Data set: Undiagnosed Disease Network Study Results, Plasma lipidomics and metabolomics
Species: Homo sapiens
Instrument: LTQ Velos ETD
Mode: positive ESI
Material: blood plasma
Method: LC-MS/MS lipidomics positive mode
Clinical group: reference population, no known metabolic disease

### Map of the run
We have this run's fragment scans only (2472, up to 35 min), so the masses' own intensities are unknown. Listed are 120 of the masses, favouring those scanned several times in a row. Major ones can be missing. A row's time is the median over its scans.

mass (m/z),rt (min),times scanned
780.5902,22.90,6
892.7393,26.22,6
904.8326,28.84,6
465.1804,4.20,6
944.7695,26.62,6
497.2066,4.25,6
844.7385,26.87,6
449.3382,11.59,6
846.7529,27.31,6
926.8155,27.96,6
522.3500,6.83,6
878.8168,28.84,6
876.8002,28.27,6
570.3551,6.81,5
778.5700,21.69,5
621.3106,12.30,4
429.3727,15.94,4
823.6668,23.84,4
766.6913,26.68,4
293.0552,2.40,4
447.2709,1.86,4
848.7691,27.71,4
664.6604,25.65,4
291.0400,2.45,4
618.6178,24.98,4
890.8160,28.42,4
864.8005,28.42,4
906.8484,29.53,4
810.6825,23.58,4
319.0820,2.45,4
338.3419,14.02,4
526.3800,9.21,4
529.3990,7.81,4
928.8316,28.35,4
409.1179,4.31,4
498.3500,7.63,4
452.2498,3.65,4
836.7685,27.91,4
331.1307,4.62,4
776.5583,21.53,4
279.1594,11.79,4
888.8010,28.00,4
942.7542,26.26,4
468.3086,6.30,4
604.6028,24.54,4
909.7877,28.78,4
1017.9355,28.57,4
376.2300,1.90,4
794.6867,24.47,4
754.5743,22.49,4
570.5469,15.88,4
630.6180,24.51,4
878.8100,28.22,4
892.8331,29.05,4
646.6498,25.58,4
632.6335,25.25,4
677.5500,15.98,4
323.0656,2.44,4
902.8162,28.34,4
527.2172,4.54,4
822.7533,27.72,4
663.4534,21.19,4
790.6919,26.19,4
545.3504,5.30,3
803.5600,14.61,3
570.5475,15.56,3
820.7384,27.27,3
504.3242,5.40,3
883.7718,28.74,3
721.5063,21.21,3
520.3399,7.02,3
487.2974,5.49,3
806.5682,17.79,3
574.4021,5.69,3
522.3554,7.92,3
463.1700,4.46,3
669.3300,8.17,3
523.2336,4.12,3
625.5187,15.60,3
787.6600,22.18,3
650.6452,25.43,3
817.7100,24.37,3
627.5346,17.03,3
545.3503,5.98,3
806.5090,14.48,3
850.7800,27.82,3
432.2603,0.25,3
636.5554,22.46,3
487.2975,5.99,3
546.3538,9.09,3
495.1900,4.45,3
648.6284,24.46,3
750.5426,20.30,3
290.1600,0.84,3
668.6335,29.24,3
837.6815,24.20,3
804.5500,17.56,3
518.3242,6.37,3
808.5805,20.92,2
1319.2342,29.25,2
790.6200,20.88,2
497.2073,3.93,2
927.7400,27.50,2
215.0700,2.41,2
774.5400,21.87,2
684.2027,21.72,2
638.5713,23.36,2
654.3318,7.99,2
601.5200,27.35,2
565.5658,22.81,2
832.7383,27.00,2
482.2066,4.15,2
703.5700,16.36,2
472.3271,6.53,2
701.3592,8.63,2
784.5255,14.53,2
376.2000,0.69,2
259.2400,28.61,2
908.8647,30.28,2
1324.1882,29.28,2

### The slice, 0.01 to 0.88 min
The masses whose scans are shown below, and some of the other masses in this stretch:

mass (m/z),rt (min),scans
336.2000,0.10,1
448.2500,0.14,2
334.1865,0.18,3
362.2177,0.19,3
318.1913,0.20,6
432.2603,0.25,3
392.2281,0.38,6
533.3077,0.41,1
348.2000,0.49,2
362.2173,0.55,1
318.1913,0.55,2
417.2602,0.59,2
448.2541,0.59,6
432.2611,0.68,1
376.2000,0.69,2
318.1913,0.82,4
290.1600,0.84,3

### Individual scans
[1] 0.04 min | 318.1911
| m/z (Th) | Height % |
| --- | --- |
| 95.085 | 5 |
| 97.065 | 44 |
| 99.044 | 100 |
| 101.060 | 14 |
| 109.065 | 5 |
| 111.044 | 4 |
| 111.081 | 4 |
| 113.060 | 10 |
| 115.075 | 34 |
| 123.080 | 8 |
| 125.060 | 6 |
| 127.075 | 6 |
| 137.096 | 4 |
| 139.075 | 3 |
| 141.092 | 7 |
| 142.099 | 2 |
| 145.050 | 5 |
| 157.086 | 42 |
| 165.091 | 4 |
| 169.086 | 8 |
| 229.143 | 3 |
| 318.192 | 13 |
C15H28NO6+; most likely C15H24O6 as [M+NH4]+. No structure assigned. Estimated probability 0.87.
Candidates for C15H24O6 [M+NH4]+, with the chance of each:
  CC=COC1C(C2COC(C)(C)O2)OC2OC(C)(C)OC21 0.11
  not listed 0.89
Peak formulas, by exact mass:
  m/z 318.192 precursor
  m/z 169.086 C9H13O3+
  m/z 165.091 C10H13O2+
  m/z 157.086 C8H13O3+
  m/z 145.050 C6H9O4+
  m/z 141.092 C8H13O2+
  m/z 137.096 C9H13O+
  m/z 127.075 C7H11O2+
  m/z 125.060 C7H9O2+
  m/z 123.080 C8H11O+
  m/z 115.075 C6H11O2+
  m/z 113.060 C6H9O2+
  m/z 109.065 C7H9O+
  m/z 101.060 C5H9O2+
  m/z 99.044 C5H7O2+
  m/z 97.065 C6H9O+
  m/z 95.085 C7H11+

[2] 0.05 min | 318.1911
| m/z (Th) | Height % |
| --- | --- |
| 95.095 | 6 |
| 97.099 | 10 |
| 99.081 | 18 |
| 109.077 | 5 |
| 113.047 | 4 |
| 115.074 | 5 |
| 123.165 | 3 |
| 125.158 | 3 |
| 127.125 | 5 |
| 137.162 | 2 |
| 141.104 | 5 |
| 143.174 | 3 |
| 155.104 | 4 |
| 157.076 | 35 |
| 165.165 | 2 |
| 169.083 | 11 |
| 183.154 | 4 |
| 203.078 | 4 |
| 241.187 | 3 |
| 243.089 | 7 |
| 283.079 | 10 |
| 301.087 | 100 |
Composition C15H28NO6+; not identified further. This scan alone may not settle the call. Much of the strong signal is not assigned to this ion.

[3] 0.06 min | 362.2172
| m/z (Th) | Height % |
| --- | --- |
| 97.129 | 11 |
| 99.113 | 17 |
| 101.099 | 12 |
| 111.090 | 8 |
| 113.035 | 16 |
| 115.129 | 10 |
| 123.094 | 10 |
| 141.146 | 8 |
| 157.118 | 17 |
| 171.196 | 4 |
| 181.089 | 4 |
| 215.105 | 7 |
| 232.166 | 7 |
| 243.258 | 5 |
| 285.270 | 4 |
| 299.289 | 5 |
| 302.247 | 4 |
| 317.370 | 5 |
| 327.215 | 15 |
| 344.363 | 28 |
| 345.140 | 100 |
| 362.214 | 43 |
Composition C17H32NO7+; not identified further. This scan alone may not settle the call. Much of the strong signal is not assigned to this ion.

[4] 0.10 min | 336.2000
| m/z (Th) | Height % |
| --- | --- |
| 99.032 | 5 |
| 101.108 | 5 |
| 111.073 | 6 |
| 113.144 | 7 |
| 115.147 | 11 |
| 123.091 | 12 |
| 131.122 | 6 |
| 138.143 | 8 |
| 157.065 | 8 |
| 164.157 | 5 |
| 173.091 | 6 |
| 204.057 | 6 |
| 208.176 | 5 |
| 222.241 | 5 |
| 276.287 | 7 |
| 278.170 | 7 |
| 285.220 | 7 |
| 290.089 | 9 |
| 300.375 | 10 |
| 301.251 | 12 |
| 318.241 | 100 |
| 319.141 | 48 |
By mass alone: 173.091 C7H13N2O3+, 123.091 C7H11N2+. No formula scored well. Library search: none.

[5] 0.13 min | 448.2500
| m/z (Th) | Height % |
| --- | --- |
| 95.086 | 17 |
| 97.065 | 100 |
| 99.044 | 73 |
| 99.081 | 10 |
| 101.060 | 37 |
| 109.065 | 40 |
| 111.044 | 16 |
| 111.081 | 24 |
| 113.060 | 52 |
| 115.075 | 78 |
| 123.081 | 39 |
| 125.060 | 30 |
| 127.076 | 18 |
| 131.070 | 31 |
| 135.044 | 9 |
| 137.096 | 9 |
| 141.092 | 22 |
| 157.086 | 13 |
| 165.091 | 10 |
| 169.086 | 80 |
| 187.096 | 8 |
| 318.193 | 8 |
By mass alone: 157.086 C8H13O3+, 141.092 C8H13O2+, 131.070 C6H11O3+, 127.076 C7H11O2+, 125.060 C7H9O2+, 123.081 C8H11O+, 115.075 C6H11O2+, 113.060 C6H9O2+, 111.081 C7H11O+, 111.044 C6H7O2+, 109.065 C7H9O+, 101.060 C5H9O2+, 99.081 C6H11O+, 95.086 C7H11+. Tentative formulas, best first: C28H34NO4+ 0.16. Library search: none.

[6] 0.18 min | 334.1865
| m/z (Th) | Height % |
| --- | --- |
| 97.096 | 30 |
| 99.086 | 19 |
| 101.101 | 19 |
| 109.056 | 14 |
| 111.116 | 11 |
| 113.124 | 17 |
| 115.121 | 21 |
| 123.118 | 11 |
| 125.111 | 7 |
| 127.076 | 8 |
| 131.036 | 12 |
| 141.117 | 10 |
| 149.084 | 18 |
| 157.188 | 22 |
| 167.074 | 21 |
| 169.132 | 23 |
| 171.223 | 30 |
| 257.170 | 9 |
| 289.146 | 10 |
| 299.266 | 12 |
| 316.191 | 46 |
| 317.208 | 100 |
By mass alone: 127.076 C7H11O2+, 123.118 C9H15+, 111.116 C8H15+. No formula scored well. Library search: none.

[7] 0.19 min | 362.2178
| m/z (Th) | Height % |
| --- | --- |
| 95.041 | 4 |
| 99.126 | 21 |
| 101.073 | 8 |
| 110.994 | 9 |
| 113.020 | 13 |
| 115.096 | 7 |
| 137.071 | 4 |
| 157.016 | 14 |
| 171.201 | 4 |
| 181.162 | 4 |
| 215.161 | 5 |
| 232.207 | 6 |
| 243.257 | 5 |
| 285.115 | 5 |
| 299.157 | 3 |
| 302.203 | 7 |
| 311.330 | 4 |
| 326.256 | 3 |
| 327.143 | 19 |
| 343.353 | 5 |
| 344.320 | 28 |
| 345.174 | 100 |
Tentative composition C17H32NO7+. This scan alone may not settle the call. Much of the strong signal is not assigned to this ion.

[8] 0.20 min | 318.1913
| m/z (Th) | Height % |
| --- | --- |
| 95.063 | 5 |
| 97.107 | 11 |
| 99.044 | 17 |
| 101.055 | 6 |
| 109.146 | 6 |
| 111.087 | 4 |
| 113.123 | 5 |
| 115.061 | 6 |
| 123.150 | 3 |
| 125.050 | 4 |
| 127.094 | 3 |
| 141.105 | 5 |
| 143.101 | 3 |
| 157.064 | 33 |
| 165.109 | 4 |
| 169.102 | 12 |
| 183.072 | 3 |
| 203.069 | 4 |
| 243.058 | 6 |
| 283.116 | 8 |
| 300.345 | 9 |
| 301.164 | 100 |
Tentative composition C15H28NO6+. This scan alone may not settle the call. Estimated probability 0.78.
Peak formulas, by exact mass:
  m/z 301.164 C15H25O6+
  m/z 169.102 C13H13+
  m/z 157.064 C11H9O+
  m/z 99.044 C5H7O2+

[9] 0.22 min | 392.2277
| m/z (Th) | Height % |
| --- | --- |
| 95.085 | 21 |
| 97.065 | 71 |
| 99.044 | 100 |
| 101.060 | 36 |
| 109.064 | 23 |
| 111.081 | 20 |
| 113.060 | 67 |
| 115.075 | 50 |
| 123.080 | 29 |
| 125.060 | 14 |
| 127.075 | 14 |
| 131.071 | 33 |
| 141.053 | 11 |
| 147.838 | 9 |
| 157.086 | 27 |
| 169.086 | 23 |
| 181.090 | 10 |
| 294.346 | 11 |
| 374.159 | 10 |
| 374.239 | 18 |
Tentative composition C18H34NO8+. Estimated probability 0.64.
Peak formulas, by exact mass:
  m/z 169.086 C9H13O3+
  m/z 157.086 C8H13O3+
  m/z 131.071 C6H11O3+
  m/z 127.075 C7H11O2+
  m/z 125.060 C7H9O2+
  m/z 123.080 C8H11O+
  m/z 115.075 C6H11O2+
  m/z 113.060 C6H9O2+
  m/z 111.081 C7H11O+
  m/z 109.064 C7H9O+
  m/z 101.060 C5H9O2+
  m/z 99.044 C5H7O2+
  m/z 97.065 C6H9O+
  m/z 95.085 C7H11+

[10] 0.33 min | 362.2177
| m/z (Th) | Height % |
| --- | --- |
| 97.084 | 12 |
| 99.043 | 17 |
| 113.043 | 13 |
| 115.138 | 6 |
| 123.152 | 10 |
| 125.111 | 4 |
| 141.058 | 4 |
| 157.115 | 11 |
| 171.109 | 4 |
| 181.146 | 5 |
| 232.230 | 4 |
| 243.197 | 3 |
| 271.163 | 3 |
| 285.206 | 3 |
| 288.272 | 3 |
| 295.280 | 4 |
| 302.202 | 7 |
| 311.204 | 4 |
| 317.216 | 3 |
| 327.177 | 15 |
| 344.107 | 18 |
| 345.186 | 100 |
Composition C17H32NO7+; not identified further. This scan alone may not settle the call.

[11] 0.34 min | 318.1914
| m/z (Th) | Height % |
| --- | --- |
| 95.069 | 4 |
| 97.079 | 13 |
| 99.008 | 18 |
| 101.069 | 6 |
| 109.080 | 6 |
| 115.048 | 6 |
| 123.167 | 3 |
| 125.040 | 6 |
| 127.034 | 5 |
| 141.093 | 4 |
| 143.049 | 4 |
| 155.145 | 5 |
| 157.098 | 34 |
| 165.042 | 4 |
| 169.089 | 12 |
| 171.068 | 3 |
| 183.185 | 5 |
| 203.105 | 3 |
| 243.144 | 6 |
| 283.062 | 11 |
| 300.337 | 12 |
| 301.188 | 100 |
Composition C15H28NO6+; not identified further. This scan alone may not settle the call. Estimated probability 0.97.
Peak formulas, by exact mass:
  m/z 169.089 C12H11N+•
  m/z 99.008 C4H3O3+

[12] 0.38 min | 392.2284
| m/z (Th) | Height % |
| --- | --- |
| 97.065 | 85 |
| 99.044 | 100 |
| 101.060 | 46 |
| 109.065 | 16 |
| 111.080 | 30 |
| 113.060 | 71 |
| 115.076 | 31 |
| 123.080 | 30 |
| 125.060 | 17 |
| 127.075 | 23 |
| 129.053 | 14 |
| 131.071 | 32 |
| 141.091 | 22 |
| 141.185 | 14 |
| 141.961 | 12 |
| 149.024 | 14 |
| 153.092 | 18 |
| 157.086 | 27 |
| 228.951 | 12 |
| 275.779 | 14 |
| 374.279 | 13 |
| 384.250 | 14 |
Tentative composition C18H34NO8+. Estimated probability 0.64.
Peak formulas, by exact mass:
  m/z 157.086 C8H13O3+
  m/z 153.092 C9H13O2+
  m/z 149.024 C8H5O3+
  m/z 141.091 C8H13O2+
  m/z 131.071 C6H11O3+
  m/z 127.075 C7H11O2+
  m/z 125.060 C7H9O2+
  m/z 123.080 C8H11O+
  m/z 115.076 C6H11O2+
  m/z 113.060 C6H9O2+
  m/z 111.080 C7H11O+
  m/z 109.065 C7H9O+
  m/z 101.060 C5H9O2+
  m/z 99.044 C5H7O2+
  m/z 97.065 C6H9O+

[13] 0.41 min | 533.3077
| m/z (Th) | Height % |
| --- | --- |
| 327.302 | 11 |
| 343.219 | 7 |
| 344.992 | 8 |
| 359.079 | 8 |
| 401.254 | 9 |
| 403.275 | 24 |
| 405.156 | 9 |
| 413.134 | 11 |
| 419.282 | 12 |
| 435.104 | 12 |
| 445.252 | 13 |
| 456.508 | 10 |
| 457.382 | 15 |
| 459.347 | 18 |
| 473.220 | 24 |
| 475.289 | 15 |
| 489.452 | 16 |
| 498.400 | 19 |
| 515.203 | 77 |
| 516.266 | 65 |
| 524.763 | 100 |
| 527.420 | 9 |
Tentative composition C28H46NaO8+.

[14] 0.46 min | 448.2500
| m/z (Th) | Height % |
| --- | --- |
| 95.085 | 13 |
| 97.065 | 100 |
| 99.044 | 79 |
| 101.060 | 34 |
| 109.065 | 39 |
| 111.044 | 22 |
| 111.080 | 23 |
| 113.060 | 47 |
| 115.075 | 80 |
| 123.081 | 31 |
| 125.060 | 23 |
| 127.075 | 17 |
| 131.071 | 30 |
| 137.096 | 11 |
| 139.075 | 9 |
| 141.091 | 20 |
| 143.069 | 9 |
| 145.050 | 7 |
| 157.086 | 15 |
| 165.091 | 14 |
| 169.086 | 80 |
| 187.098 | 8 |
By mass alone: 157.086 C8H13O3+, 141.091 C8H13O2+, 131.071 C6H11O3+, 125.060 C7H9O2+, 123.081 C8H11O+, 115.075 C6H11O2+, 113.060 C6H9O2+, 111.080 C7H11O+, 111.044 C6H7O2+, 109.065 C7H9O+, 101.060 C5H9O2+, 95.085 C7H11+. Tentative formulas, best first: C25H38NO4S+ 0.12; C28H34NO4+ 0.11. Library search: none.

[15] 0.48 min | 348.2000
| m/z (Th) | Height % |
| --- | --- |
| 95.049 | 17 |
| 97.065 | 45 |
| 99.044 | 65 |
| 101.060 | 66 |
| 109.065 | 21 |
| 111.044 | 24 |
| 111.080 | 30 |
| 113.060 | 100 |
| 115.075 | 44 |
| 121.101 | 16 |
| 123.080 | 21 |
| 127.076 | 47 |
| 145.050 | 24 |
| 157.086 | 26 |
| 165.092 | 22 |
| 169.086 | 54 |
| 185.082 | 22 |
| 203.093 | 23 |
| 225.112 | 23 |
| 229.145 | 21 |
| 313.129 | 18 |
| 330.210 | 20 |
C16H30NO7+; most likely C16H26O7 as [M+NH4]+. No structure assigned. Estimated probability 0.78.
Peak formulas, by exact mass:
  m/z 229.145 C12H21O4+
  m/z 185.082 C9H13O4+
  m/z 169.086 C9H13O3+
  m/z 157.086 C8H13O3+
  m/z 145.050 C6H9O4+
  m/z 127.076 C7H11O2+
  m/z 123.080 C8H11O+
  m/z 121.101 C9H13+
  m/z 115.075 C6H11O2+
  m/z 113.060 C6H9O2+
  m/z 111.080 C7H11O+
  m/z 111.044 C6H7O2+
  m/z 109.065 C7H9O+
  m/z 101.060 C5H9O2+
  m/z 99.044 C5H7O2+
  m/z 97.065 C6H9O+
  m/z 95.049 C6H7O+

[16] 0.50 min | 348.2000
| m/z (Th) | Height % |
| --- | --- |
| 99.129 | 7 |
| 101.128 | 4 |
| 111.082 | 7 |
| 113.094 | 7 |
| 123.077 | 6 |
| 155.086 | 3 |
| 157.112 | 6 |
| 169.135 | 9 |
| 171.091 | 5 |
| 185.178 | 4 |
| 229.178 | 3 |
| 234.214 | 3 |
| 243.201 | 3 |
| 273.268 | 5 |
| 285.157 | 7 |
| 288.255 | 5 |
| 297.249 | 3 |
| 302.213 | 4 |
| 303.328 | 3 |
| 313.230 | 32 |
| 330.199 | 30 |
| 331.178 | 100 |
Tentative composition C16H30NO7+. This scan alone may not settle the call.

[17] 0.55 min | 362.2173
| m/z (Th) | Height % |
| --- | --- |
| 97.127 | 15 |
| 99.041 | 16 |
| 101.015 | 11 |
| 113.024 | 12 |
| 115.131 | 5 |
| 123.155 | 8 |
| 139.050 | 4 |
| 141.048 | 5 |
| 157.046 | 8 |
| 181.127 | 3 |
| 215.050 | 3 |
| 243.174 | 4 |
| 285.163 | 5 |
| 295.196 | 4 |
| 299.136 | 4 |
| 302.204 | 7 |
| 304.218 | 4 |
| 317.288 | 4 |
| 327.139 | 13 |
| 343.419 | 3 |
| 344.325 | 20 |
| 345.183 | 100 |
Composition C17H32NO7+; not identified further. This scan alone may not settle the call. Much of the strong signal is not assigned to this ion.

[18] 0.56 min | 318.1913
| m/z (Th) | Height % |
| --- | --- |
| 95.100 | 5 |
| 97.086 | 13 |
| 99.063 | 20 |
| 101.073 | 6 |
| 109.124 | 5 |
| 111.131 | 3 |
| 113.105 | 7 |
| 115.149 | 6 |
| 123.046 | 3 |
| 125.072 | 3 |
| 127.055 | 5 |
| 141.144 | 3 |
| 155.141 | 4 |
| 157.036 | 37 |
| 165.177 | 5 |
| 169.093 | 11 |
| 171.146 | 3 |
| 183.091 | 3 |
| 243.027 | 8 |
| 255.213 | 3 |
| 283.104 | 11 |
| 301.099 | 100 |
Composition C15H28NO6+; not identified further. This scan alone may not settle the call. Much of the strong signal is not assigned to this ion.

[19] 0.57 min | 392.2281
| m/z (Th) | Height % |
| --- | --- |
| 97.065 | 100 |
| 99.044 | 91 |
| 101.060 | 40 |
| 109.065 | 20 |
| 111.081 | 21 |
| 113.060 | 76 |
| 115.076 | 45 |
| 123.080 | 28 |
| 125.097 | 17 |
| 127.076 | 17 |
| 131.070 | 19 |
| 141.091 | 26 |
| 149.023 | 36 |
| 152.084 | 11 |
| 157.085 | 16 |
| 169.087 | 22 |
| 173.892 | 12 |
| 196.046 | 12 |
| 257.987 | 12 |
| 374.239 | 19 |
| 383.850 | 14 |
Tentative composition C18H34NO8+. Estimated probability 0.64.
Peak formulas, by exact mass:
  m/z 196.046 C5H10NO7+
  m/z 169.087 C9H13O3+
  m/z 152.084 C9H12O2+•
  m/z 149.023 C8H5O3+
  m/z 141.091 C8H13O2+
  m/z 131.070 C6H11O3+
  m/z 127.076 C7H11O2+
  m/z 125.097 C8H13O+
  m/z 123.080 C8H11O+
  m/z 115.076 C6H11O2+
  m/z 113.060 C6H9O2+
  m/z 111.081 C7H11O+
  m/z 109.065 C7H9O+
  m/z 101.060 C5H9O2+
  m/z 99.044 C5H7O2+
  m/z 97.065 C6H9O+

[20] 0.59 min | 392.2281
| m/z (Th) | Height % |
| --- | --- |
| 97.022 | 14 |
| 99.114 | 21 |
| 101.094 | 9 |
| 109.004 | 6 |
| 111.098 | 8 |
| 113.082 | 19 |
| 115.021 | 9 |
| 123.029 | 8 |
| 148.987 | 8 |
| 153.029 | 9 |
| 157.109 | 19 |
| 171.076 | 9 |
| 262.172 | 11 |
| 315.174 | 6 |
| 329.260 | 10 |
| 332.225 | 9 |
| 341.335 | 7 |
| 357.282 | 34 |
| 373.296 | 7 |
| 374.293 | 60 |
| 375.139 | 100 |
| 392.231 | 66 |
By mass alone: 157.109 C6H13N4O+, 113.082 C4H9N4+. No formula scored well. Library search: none.

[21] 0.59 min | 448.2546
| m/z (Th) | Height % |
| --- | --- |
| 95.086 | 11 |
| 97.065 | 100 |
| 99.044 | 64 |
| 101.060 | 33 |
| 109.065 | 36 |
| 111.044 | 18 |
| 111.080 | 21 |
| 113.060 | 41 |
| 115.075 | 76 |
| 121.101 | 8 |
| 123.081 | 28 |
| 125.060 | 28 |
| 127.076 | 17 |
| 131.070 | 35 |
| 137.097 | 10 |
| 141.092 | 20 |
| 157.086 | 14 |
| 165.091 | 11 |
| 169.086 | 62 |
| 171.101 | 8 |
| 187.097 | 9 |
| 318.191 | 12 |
Tentative composition C21H38NO9+. Estimated probability 0.59.
Peak formulas, by exact mass:
  m/z 318.191 C15H28NO6+
  m/z 187.097 C9H15O4+
  m/z 171.101 C9H15O3+
  m/z 169.086 C9H13O3+
  m/z 165.091 C10H13O2+
  m/z 157.086 C8H13O3+
  m/z 141.092 C8H13O2+
  m/z 137.097 C9H13O+
  m/z 131.070 C6H11O3+
  m/z 127.076 C7H11O2+
  m/z 125.060 C7H9O2+
  m/z 123.081 C8H11O+
  m/z 121.101 C9H13+
  m/z 115.075 C6H11O2+
  m/z 113.060 C6H9O2+
  m/z 111.080 C7H11O+
  m/z 111.044 C6H7O2+
  m/z 109.065 C7H9O+
  m/z 101.060 C5H9O2+
  m/z 99.044 C5H7O2+
  m/z 97.065 C6H9O+
  m/z 95.086 C7H11+

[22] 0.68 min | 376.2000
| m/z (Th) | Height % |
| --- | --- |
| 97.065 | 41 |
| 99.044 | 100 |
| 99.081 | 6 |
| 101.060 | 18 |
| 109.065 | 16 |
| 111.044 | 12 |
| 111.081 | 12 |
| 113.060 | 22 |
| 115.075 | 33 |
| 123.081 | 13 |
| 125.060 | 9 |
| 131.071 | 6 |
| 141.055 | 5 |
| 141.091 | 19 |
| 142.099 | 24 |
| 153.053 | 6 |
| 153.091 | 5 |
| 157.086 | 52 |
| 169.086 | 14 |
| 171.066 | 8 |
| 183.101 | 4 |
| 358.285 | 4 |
By mass alone: 157.086 C8H13O3+, 141.091 C8H13O2+, 141.055 C7H9O3+, 131.071 C6H11O3+, 125.060 C7H9O2+, 123.081 C8H11O+, 115.075 C6H11O2+, 111.081 C7H11O+, 111.044 C6H7O2+, 109.065 C7H9O+, 99.081 C6H11O+. No formula scored well. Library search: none.

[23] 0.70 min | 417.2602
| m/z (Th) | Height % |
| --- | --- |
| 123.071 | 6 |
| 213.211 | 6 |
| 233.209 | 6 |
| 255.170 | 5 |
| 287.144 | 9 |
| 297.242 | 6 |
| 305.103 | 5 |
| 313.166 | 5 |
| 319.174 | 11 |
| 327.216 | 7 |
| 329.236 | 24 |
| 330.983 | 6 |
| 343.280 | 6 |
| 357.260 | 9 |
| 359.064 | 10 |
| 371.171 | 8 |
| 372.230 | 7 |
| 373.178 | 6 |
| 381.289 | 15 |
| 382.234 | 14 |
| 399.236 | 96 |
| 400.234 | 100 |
Tentative composition C21H33N6O3+.

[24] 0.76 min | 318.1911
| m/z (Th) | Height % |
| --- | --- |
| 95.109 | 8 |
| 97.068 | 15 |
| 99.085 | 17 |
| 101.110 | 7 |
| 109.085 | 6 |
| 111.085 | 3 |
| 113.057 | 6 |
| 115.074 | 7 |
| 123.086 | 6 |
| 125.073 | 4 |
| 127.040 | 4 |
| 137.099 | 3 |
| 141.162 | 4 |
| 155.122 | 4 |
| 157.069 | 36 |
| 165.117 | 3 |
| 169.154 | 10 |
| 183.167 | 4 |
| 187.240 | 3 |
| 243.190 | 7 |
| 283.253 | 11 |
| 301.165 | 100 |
C15H28NO6+; most likely C15H24O6 as [M+NH4]+. No structure assigned. This scan alone may not settle the call. Estimated probability 0.87.
Peak formulas, by exact mass:
  m/z 301.165 C15H25O6+

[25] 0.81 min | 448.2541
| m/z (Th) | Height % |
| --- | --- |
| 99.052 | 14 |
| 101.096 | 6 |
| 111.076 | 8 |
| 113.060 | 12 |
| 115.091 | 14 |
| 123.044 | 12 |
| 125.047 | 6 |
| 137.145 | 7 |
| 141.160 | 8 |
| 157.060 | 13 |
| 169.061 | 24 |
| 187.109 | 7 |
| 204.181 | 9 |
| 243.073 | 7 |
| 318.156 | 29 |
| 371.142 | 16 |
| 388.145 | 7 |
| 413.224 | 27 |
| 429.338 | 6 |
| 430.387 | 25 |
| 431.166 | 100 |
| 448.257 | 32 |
By mass alone: 169.061 C7H9N2O3+, 123.044 C7H7O2+, 113.060 C6H9O2+, 101.096 C6H13O+. No formula scored well. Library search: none.

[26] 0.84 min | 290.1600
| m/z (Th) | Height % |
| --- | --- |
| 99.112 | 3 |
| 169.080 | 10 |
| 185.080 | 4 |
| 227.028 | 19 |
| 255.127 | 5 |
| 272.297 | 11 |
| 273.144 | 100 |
Composition C13H24NO6+; not identified further. This scan alone may not settle the call. Much of the strong signal is not assigned to this ion.

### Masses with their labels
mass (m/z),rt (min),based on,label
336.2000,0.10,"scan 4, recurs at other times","unknown (perhaps background, or a peak's tail)"
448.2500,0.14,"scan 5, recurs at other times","unknown (perhaps background, or a peak's tail)"
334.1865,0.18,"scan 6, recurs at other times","unknown (perhaps background, or a peak's tail)"
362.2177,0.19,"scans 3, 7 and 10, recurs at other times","probably C17H32NO7+ (the spectrum may be mixed) (perhaps background, or a peak's tail)"
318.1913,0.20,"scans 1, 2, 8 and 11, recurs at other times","probably C15H24O6 [M+NH4]+ (perhaps background, or a peak's tail)"
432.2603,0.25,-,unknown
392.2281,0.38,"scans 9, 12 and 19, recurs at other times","tentatively C18H34NO8+ (perhaps background, or a peak's tail)"
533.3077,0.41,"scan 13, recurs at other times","tentatively C28H46NaO8+ (perhaps background, or a peak's tail)"
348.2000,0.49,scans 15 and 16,probably C16H26O7 [M+NH4]+
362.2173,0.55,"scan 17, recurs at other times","probably C17H32NO7+ (the spectrum may be mixed) (perhaps background, or a peak's tail)"
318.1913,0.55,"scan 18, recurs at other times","probably C15H28NO6+ (the spectrum may be mixed) (perhaps background, or a peak's tail)"
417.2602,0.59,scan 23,tentatively C21H33N6O3+
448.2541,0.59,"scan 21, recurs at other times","tentatively C21H38NO9+ (perhaps background, or a peak's tail)"
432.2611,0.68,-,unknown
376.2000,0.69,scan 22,unknown
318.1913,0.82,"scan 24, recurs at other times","probably C15H24O6 [M+NH4]+ (perhaps background, or a peak's tail)"
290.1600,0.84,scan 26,probably C13H24NO6+ (the spectrum may be mixed)